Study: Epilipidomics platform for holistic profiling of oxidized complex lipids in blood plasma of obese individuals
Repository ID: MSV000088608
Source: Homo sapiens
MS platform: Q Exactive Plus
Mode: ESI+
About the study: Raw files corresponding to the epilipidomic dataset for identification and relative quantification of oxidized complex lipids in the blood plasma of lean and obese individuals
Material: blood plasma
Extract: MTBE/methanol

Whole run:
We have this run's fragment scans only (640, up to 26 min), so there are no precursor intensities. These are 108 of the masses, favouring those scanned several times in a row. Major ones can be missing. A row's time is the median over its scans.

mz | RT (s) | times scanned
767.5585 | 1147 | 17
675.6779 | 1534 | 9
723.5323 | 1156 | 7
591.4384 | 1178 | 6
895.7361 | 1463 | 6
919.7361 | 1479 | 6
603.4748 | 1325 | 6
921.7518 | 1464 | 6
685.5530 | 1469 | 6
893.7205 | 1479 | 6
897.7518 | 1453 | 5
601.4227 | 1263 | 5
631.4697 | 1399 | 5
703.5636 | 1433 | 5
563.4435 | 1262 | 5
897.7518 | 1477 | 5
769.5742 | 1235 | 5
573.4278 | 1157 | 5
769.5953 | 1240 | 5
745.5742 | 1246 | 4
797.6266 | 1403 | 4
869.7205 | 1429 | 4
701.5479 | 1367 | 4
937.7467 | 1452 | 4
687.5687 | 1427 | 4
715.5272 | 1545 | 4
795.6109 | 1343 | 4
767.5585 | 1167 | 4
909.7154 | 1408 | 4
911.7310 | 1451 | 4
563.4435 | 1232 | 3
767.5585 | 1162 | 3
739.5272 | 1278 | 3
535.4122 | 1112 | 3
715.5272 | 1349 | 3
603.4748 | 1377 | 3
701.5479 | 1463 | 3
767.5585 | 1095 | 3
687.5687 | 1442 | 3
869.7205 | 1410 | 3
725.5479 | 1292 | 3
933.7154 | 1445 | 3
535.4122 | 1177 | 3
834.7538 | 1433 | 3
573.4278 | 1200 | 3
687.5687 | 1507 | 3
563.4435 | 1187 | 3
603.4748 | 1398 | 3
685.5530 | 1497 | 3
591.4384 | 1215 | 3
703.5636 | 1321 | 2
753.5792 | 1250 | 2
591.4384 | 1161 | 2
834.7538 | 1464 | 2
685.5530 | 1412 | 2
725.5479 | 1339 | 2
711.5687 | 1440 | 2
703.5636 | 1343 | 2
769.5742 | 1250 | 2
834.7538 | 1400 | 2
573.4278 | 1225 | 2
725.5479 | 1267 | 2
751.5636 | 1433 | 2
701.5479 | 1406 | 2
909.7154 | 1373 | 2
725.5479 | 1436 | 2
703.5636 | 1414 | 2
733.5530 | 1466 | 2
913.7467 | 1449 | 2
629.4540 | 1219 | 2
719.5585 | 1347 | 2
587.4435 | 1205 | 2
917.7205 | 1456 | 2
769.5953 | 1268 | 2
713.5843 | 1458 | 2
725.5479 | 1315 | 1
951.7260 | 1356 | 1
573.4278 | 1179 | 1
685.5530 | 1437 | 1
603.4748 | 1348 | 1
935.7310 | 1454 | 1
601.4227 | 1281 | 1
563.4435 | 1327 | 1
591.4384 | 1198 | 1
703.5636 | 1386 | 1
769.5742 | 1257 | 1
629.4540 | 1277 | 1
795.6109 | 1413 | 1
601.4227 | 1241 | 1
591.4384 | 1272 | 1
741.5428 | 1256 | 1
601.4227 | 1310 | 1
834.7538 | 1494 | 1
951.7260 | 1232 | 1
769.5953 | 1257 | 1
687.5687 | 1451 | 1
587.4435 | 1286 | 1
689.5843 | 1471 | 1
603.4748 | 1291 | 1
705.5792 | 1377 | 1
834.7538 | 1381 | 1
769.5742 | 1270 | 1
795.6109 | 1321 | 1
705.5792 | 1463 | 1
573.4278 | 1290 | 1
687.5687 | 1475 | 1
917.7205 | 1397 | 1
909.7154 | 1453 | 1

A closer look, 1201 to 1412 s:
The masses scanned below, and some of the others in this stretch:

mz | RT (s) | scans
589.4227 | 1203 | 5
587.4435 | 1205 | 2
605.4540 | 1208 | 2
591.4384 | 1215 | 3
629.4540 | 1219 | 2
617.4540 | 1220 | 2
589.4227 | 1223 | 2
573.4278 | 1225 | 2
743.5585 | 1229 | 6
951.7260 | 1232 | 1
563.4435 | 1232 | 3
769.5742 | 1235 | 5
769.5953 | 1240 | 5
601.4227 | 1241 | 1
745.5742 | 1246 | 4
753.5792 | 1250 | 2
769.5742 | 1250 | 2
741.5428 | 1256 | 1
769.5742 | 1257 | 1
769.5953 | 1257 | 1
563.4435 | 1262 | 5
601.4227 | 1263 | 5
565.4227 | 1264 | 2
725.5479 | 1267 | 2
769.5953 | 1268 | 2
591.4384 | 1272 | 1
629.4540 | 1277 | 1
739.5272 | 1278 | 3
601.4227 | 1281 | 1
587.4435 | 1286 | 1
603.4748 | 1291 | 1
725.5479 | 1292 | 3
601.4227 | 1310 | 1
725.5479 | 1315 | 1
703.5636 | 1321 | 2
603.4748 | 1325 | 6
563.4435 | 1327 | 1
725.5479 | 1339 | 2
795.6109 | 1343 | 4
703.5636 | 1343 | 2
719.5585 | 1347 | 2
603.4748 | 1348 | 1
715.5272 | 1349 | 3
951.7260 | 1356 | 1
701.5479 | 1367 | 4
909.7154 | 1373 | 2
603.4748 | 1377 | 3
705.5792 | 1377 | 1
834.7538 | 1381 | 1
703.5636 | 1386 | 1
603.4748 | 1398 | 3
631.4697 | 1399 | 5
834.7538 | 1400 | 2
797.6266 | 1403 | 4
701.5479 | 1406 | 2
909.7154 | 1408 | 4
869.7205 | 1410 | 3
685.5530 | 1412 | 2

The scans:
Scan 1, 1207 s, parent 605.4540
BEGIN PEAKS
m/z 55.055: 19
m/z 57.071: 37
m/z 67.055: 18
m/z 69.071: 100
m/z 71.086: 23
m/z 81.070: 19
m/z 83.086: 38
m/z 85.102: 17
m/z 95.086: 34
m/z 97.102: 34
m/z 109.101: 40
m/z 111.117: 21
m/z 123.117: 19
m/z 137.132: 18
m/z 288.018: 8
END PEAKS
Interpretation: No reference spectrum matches. Tentative formulas, best first: C33H66O7P+ 0.67. Top candidate: [M+H]+ of C33H65O7P. Under C33H66O7P+: peaks explained: 137.132 C10H17+, 123.117 C9H15+, 111.117 C8H15+, 109.101 C8H13+, 97.102 C7H13+, 95.086 C7H11+, 85.102 C6H13+, 83.086 C6H11+, 81.070 C6H9+, 71.086 C5H11+, 69.071 C5H9+, 67.055 C5H7+, 57.071 C4H9+, 55.055 C4H7+.

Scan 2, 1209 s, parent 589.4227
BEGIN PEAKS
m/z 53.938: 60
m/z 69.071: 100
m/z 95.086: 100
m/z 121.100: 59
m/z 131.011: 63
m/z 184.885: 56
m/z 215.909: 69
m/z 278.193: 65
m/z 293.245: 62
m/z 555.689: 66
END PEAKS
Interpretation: Ion formula probably C32H62O7P+. A better scan would help confirm this.

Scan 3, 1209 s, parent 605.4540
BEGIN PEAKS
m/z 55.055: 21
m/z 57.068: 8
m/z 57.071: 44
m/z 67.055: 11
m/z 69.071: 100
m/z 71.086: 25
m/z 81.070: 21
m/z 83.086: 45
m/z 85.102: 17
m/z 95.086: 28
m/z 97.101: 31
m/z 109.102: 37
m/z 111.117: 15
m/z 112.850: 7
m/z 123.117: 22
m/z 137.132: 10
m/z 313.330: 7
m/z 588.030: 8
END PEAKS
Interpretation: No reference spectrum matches. No confident formula. By mass alone: 123.117 C9H15+, 111.117 C8H15+, 109.102 C8H13+, 97.101 C7H13+, 95.086 C7H11+, 85.102 C6H13+, 83.086 C6H11+, 81.070 C6H9+, 69.071 C5H9+.

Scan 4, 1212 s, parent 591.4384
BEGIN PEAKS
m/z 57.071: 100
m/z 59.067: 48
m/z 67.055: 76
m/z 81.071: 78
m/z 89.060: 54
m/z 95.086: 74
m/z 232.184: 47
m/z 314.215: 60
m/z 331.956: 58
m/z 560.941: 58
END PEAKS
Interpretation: Ion formula probably C37H60NaO4+. Another ion of the same compound would help confirm this.
Peaks: m/z 232.184 C16H24O+•; m/z 95.086 C7H11+; m/z 81.071 C6H9+; m/z 67.055 C5H7+; m/z 57.071 C4H9+

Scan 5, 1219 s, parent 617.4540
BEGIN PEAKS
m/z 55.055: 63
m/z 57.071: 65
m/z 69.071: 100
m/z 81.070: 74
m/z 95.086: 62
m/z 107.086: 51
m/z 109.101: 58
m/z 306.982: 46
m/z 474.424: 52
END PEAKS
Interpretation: A weak lead: PA 31:0, C34H67O8P, [M+H-H2O]+. A better scan would help confirm this.
Peaks: m/z 109.101 C8H13+; m/z 107.086 C8H11+; m/z 95.086 C7H11+; m/z 81.070 C6H9+; m/z 69.071 C5H9+; m/z 57.071 C4H9+; m/z 55.055 C4H7+

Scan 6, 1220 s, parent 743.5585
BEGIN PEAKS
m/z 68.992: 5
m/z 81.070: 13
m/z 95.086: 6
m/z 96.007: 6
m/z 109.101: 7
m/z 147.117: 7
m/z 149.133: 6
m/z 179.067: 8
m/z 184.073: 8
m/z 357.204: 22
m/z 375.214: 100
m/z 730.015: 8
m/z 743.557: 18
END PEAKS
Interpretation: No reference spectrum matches. No confident formula. By mass alone: 147.117 C11H15+, 109.101 C8H13+, 95.086 C7H11+, 81.070 C6H9+.

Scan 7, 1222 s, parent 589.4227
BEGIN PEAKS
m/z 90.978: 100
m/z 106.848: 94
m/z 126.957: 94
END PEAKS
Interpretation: Ion formula probably C32H62O7P+. A better scan would help confirm this.

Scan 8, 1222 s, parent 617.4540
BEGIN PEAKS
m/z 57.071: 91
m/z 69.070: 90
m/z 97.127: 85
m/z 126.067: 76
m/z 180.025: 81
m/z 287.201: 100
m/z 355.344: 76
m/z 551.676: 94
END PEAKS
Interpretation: Ion formula probably C34H66O7P+. A better scan would help confirm this.

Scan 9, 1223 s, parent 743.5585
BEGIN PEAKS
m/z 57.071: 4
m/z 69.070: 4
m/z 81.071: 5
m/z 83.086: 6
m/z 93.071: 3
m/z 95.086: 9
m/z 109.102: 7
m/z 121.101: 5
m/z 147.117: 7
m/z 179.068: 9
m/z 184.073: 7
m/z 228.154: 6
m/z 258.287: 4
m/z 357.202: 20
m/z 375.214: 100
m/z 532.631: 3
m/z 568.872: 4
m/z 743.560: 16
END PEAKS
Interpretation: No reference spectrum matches. No confident formula. By mass alone: 147.117 C11H15+, 109.102 C8H13+, 95.086 C7H11+, 81.071 C6H9+.

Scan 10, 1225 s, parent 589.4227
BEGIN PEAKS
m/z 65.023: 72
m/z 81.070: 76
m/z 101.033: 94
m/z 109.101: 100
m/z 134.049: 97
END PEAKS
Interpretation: Likely CCCCCCCCCCCCCC(=O)OCC(COP(=O)(O)OC)OC(=O)CCCCCCCCCCCCC or a close isomer (C32H63O8P, [M+H-H2O]+).
Peaks: m/z 109.101 C8H13+; m/z 81.070 C6H9+; m/z 65.023 CH5O3+

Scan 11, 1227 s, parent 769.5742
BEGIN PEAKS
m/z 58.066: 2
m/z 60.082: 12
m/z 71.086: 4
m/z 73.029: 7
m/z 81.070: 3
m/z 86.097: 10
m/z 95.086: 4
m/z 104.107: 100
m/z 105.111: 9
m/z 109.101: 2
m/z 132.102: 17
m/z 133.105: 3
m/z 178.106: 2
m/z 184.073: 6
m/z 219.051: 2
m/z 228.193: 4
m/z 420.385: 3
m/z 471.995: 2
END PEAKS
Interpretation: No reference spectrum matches. No confident formula. By mass alone: 104.107 C5H14NO+, 86.097 C5H12N+, 73.029 C3H5O2+. Commonly read as 104.107 (choline), though other structures fit.

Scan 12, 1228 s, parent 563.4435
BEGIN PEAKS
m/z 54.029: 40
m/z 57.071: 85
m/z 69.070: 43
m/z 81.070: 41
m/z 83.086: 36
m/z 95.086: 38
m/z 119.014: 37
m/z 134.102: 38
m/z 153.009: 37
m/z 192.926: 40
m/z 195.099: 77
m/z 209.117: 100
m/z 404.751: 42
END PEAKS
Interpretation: C36H60NaO3+; most likely C36H60O3 as [M+Na]+. No structure assigned. Class: Steroids and steroid derivatives. A better scan would help confirm this.
Structure candidates for C36H60O3 [M+Na]+, most likely first: CC(=O)CCCCCCC(=O)OC1CCC2(C)C(=CCC3C2CCC2(C)C(C(C)CCCC(C)C)CCC32)C1: 0.12; CC(C)CCCC(C)C1CCC2C3CC=C4CC(OC(=O)CCCCCCCC=O)CCC4(C)C3CCC12C: 0.11; none of these: 0.77
Peaks: m/z 209.117 C12H17O3+; m/z 95.086 C7H11+; m/z 83.086 C6H11+; m/z 81.070 C6H9+; m/z 69.070 C5H9+; m/z 57.071 C4H9+

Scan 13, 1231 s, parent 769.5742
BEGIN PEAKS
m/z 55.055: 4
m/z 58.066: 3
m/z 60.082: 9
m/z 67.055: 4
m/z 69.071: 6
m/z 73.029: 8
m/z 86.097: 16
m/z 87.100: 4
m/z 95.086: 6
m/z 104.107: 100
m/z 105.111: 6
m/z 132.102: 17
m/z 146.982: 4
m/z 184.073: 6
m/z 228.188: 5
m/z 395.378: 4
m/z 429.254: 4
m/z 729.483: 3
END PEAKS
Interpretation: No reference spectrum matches. No confident formula. By mass alone: 104.107 C5H14NO+, 95.086 C7H11+, 86.097 C5H12N+, 73.029 C3H5O2+, 69.071 C5H9+. Commonly read as 104.107 (choline), though other structures fit.

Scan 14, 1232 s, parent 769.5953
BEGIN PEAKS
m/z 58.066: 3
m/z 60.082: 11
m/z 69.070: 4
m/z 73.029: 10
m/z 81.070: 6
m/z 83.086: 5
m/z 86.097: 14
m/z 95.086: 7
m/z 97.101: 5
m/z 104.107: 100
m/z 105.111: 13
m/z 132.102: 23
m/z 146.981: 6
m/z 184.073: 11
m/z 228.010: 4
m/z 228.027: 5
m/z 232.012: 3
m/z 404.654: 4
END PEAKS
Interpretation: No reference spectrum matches. No confident formula. By mass alone: 132.102 C6H14NO2+, 104.107 C5H14NO+, 95.086 C7H11+, 86.097 C5H12N+, 81.070 C6H9+, 73.029 C3H5O2+. Commonly read as 104.107 (choline), though other structures fit.

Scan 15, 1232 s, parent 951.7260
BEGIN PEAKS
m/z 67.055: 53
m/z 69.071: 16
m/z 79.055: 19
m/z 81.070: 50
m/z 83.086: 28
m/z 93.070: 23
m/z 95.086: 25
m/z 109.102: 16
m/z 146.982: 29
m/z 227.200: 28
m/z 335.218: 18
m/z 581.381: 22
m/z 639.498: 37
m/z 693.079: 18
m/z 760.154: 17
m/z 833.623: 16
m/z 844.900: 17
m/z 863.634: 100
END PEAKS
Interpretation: Ion formula probably C57H100NaO9+.

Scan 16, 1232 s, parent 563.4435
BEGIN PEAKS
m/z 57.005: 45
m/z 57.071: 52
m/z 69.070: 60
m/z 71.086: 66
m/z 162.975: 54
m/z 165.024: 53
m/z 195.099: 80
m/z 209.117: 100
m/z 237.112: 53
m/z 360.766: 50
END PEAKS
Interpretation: Ion formula probably C36H60NaO3+. A better scan would help confirm this.

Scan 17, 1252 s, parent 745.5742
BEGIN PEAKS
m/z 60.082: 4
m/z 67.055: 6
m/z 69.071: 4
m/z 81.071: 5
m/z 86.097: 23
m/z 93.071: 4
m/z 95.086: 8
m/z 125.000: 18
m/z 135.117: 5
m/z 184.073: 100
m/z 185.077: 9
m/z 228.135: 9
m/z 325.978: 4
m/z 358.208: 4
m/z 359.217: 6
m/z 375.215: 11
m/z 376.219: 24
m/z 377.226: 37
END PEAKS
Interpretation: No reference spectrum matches. No confident formula. By mass alone: 95.086 C7H11+, 86.097 C5H12N+, 81.071 C6H9+, 67.055 C5H7+.

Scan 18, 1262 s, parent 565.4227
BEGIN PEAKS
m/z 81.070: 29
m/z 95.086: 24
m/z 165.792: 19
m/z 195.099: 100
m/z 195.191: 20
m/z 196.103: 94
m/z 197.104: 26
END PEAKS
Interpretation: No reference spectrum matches. No confident formula. By mass alone: 95.086 C7H11+, 81.070 C6H9+.

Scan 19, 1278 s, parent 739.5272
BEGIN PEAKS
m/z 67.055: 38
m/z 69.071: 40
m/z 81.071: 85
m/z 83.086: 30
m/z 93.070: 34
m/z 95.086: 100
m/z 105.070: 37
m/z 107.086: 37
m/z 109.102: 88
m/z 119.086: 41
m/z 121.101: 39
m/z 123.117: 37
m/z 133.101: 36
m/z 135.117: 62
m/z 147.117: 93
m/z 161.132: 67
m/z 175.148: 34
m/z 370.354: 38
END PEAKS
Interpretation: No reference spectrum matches. No confident formula. By mass alone: 123.117 C9H15+, 119.086 C9H11+, 109.102 C8H13+, 107.086 C8H11+, 105.070 C8H9+, 95.086 C7H11+, 93.070 C7H9+, 83.086 C6H11+, 81.071 C6H9+, 69.071 C5H9+.

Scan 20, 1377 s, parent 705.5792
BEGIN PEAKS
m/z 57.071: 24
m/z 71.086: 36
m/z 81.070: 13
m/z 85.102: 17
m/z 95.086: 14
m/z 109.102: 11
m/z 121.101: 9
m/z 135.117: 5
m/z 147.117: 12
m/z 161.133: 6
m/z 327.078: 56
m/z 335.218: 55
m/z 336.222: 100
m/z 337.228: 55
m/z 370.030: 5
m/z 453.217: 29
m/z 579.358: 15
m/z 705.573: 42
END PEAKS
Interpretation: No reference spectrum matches. No confident formula. By mass alone: 161.133 C12H17+, 109.102 C8H13+, 95.086 C7H11+, 85.102 C6H13+, 81.070 C6H9+, 71.086 C5H11+.

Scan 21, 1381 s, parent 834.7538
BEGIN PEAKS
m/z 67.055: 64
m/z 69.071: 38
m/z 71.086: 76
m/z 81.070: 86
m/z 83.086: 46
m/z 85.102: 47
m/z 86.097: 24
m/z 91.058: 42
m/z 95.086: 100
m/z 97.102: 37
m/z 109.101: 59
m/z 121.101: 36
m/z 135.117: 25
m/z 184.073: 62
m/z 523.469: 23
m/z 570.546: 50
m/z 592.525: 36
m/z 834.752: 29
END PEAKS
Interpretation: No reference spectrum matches. No confident formula. By mass alone: 109.101 C8H13+, 97.102 C7H13+, 95.086 C7H11+, 86.097 C5H12N+, 85.102 C6H13+, 83.086 C6H11+, 81.070 C6H9+, 69.071 C5H9+.

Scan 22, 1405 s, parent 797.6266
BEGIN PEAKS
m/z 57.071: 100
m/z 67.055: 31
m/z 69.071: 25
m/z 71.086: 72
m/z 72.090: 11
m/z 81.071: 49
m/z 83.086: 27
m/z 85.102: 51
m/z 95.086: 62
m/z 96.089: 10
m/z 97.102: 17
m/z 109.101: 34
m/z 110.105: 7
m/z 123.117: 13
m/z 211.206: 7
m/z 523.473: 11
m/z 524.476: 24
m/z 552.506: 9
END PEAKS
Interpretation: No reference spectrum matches. No confident formula. By mass alone: 123.117 C9H15+, 109.101 C8H13+, 97.102 C7H13+, 95.086 C7H11+, 85.102 C6H13+, 83.086 C6H11+, 81.071 C6H9+, 71.086 C5H11+, 69.071 C5H9+.

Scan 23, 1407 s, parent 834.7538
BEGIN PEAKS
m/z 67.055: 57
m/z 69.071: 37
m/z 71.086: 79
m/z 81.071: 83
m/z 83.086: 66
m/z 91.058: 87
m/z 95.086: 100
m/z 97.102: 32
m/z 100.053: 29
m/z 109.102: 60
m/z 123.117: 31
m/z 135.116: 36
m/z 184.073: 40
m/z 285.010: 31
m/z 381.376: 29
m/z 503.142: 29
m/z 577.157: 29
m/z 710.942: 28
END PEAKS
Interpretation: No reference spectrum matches. No confident formula. By mass alone: 109.102 C8H13+, 95.086 C7H11+, 83.086 C6H11+, 81.071 C6H9+.

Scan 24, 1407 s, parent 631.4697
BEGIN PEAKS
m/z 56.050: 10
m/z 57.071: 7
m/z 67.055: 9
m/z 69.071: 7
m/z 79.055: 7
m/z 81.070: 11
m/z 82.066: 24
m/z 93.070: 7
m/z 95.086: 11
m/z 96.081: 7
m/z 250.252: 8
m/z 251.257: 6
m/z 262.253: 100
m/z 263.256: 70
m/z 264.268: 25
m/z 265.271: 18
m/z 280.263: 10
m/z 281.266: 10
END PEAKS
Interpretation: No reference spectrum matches. No confident formula. By mass alone: 96.081 C6H10N+, 95.086 C7H11+, 93.070 C7H9+, 82.066 C5H8N+, 81.070 C6H9+, 79.055 C6H7+.

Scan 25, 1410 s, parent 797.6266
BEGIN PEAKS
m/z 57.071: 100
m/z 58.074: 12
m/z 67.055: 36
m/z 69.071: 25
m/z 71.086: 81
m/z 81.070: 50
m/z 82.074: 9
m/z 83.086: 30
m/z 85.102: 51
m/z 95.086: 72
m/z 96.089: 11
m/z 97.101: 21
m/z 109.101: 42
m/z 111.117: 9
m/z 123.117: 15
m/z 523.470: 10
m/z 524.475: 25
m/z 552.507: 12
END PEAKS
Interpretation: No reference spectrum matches. No confident formula. By mass alone: 123.117 C9H15+, 111.117 C8H15+, 109.101 C8H13+, 97.101 C7H13+, 95.086 C7H11+, 85.102 C6H13+, 83.086 C6H11+, 81.070 C6H9+, 71.086 C5H11+, 67.055 C5H7+.

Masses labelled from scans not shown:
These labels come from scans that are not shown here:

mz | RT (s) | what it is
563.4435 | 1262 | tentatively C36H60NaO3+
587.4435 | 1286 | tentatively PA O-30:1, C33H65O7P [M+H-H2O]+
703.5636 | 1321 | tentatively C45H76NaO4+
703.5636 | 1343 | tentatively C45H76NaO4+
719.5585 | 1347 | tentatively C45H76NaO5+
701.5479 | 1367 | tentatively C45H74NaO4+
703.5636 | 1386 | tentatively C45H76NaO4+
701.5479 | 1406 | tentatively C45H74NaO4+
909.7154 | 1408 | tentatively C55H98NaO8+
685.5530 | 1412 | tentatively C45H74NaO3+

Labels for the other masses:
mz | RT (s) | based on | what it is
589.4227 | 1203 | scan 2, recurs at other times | tentatively C32H62O7P+ (perhaps background, or a peak's tail)
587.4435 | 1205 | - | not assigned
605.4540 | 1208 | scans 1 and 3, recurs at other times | not assigned (perhaps background, or a peak's tail)
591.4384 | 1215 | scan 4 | tentatively C37H60NaO4+
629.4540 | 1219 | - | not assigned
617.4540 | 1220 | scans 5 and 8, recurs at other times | tentatively PA 31:0, C34H67O8P [M+H-H2O]+ (perhaps background, or a peak's tail)
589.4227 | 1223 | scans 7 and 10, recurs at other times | likely CCCCCCCCCCCCCC(=O)OCC(COP(=O)(O)OC)OC(=O)CCCCCCCCCCCCC or an isomer, C32H63O8P [M+H-H2O]+ (perhaps background, or a peak's tail)
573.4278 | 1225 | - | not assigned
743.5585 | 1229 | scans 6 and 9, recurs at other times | not assigned (perhaps background, or a peak's tail)
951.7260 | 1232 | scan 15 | tentatively C57H100NaO9+
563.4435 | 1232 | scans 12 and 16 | probably C36H60O3 [M+Na]+
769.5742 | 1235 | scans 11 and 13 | not assigned
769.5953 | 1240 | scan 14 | not assigned
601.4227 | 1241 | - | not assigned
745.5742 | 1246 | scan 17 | not assigned
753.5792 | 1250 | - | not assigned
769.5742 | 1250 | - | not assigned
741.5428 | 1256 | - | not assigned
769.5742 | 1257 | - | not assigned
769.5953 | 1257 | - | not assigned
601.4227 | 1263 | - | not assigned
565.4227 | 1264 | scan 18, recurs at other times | not assigned (perhaps background, or a peak's tail)
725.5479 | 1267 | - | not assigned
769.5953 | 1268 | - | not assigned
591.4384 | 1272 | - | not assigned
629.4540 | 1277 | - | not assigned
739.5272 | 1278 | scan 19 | not assigned
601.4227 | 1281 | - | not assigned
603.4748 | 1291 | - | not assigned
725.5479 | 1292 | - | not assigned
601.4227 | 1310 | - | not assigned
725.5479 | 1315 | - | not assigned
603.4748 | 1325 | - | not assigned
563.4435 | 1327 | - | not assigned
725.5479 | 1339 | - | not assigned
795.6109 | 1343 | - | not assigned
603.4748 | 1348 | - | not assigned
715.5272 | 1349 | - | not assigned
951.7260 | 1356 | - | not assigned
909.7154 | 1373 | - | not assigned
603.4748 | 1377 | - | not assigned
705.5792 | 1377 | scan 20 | not assigned
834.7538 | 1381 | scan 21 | not assigned
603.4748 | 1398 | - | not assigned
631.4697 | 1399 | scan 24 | not assigned
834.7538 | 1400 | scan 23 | not assigned
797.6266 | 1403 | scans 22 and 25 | not assigned
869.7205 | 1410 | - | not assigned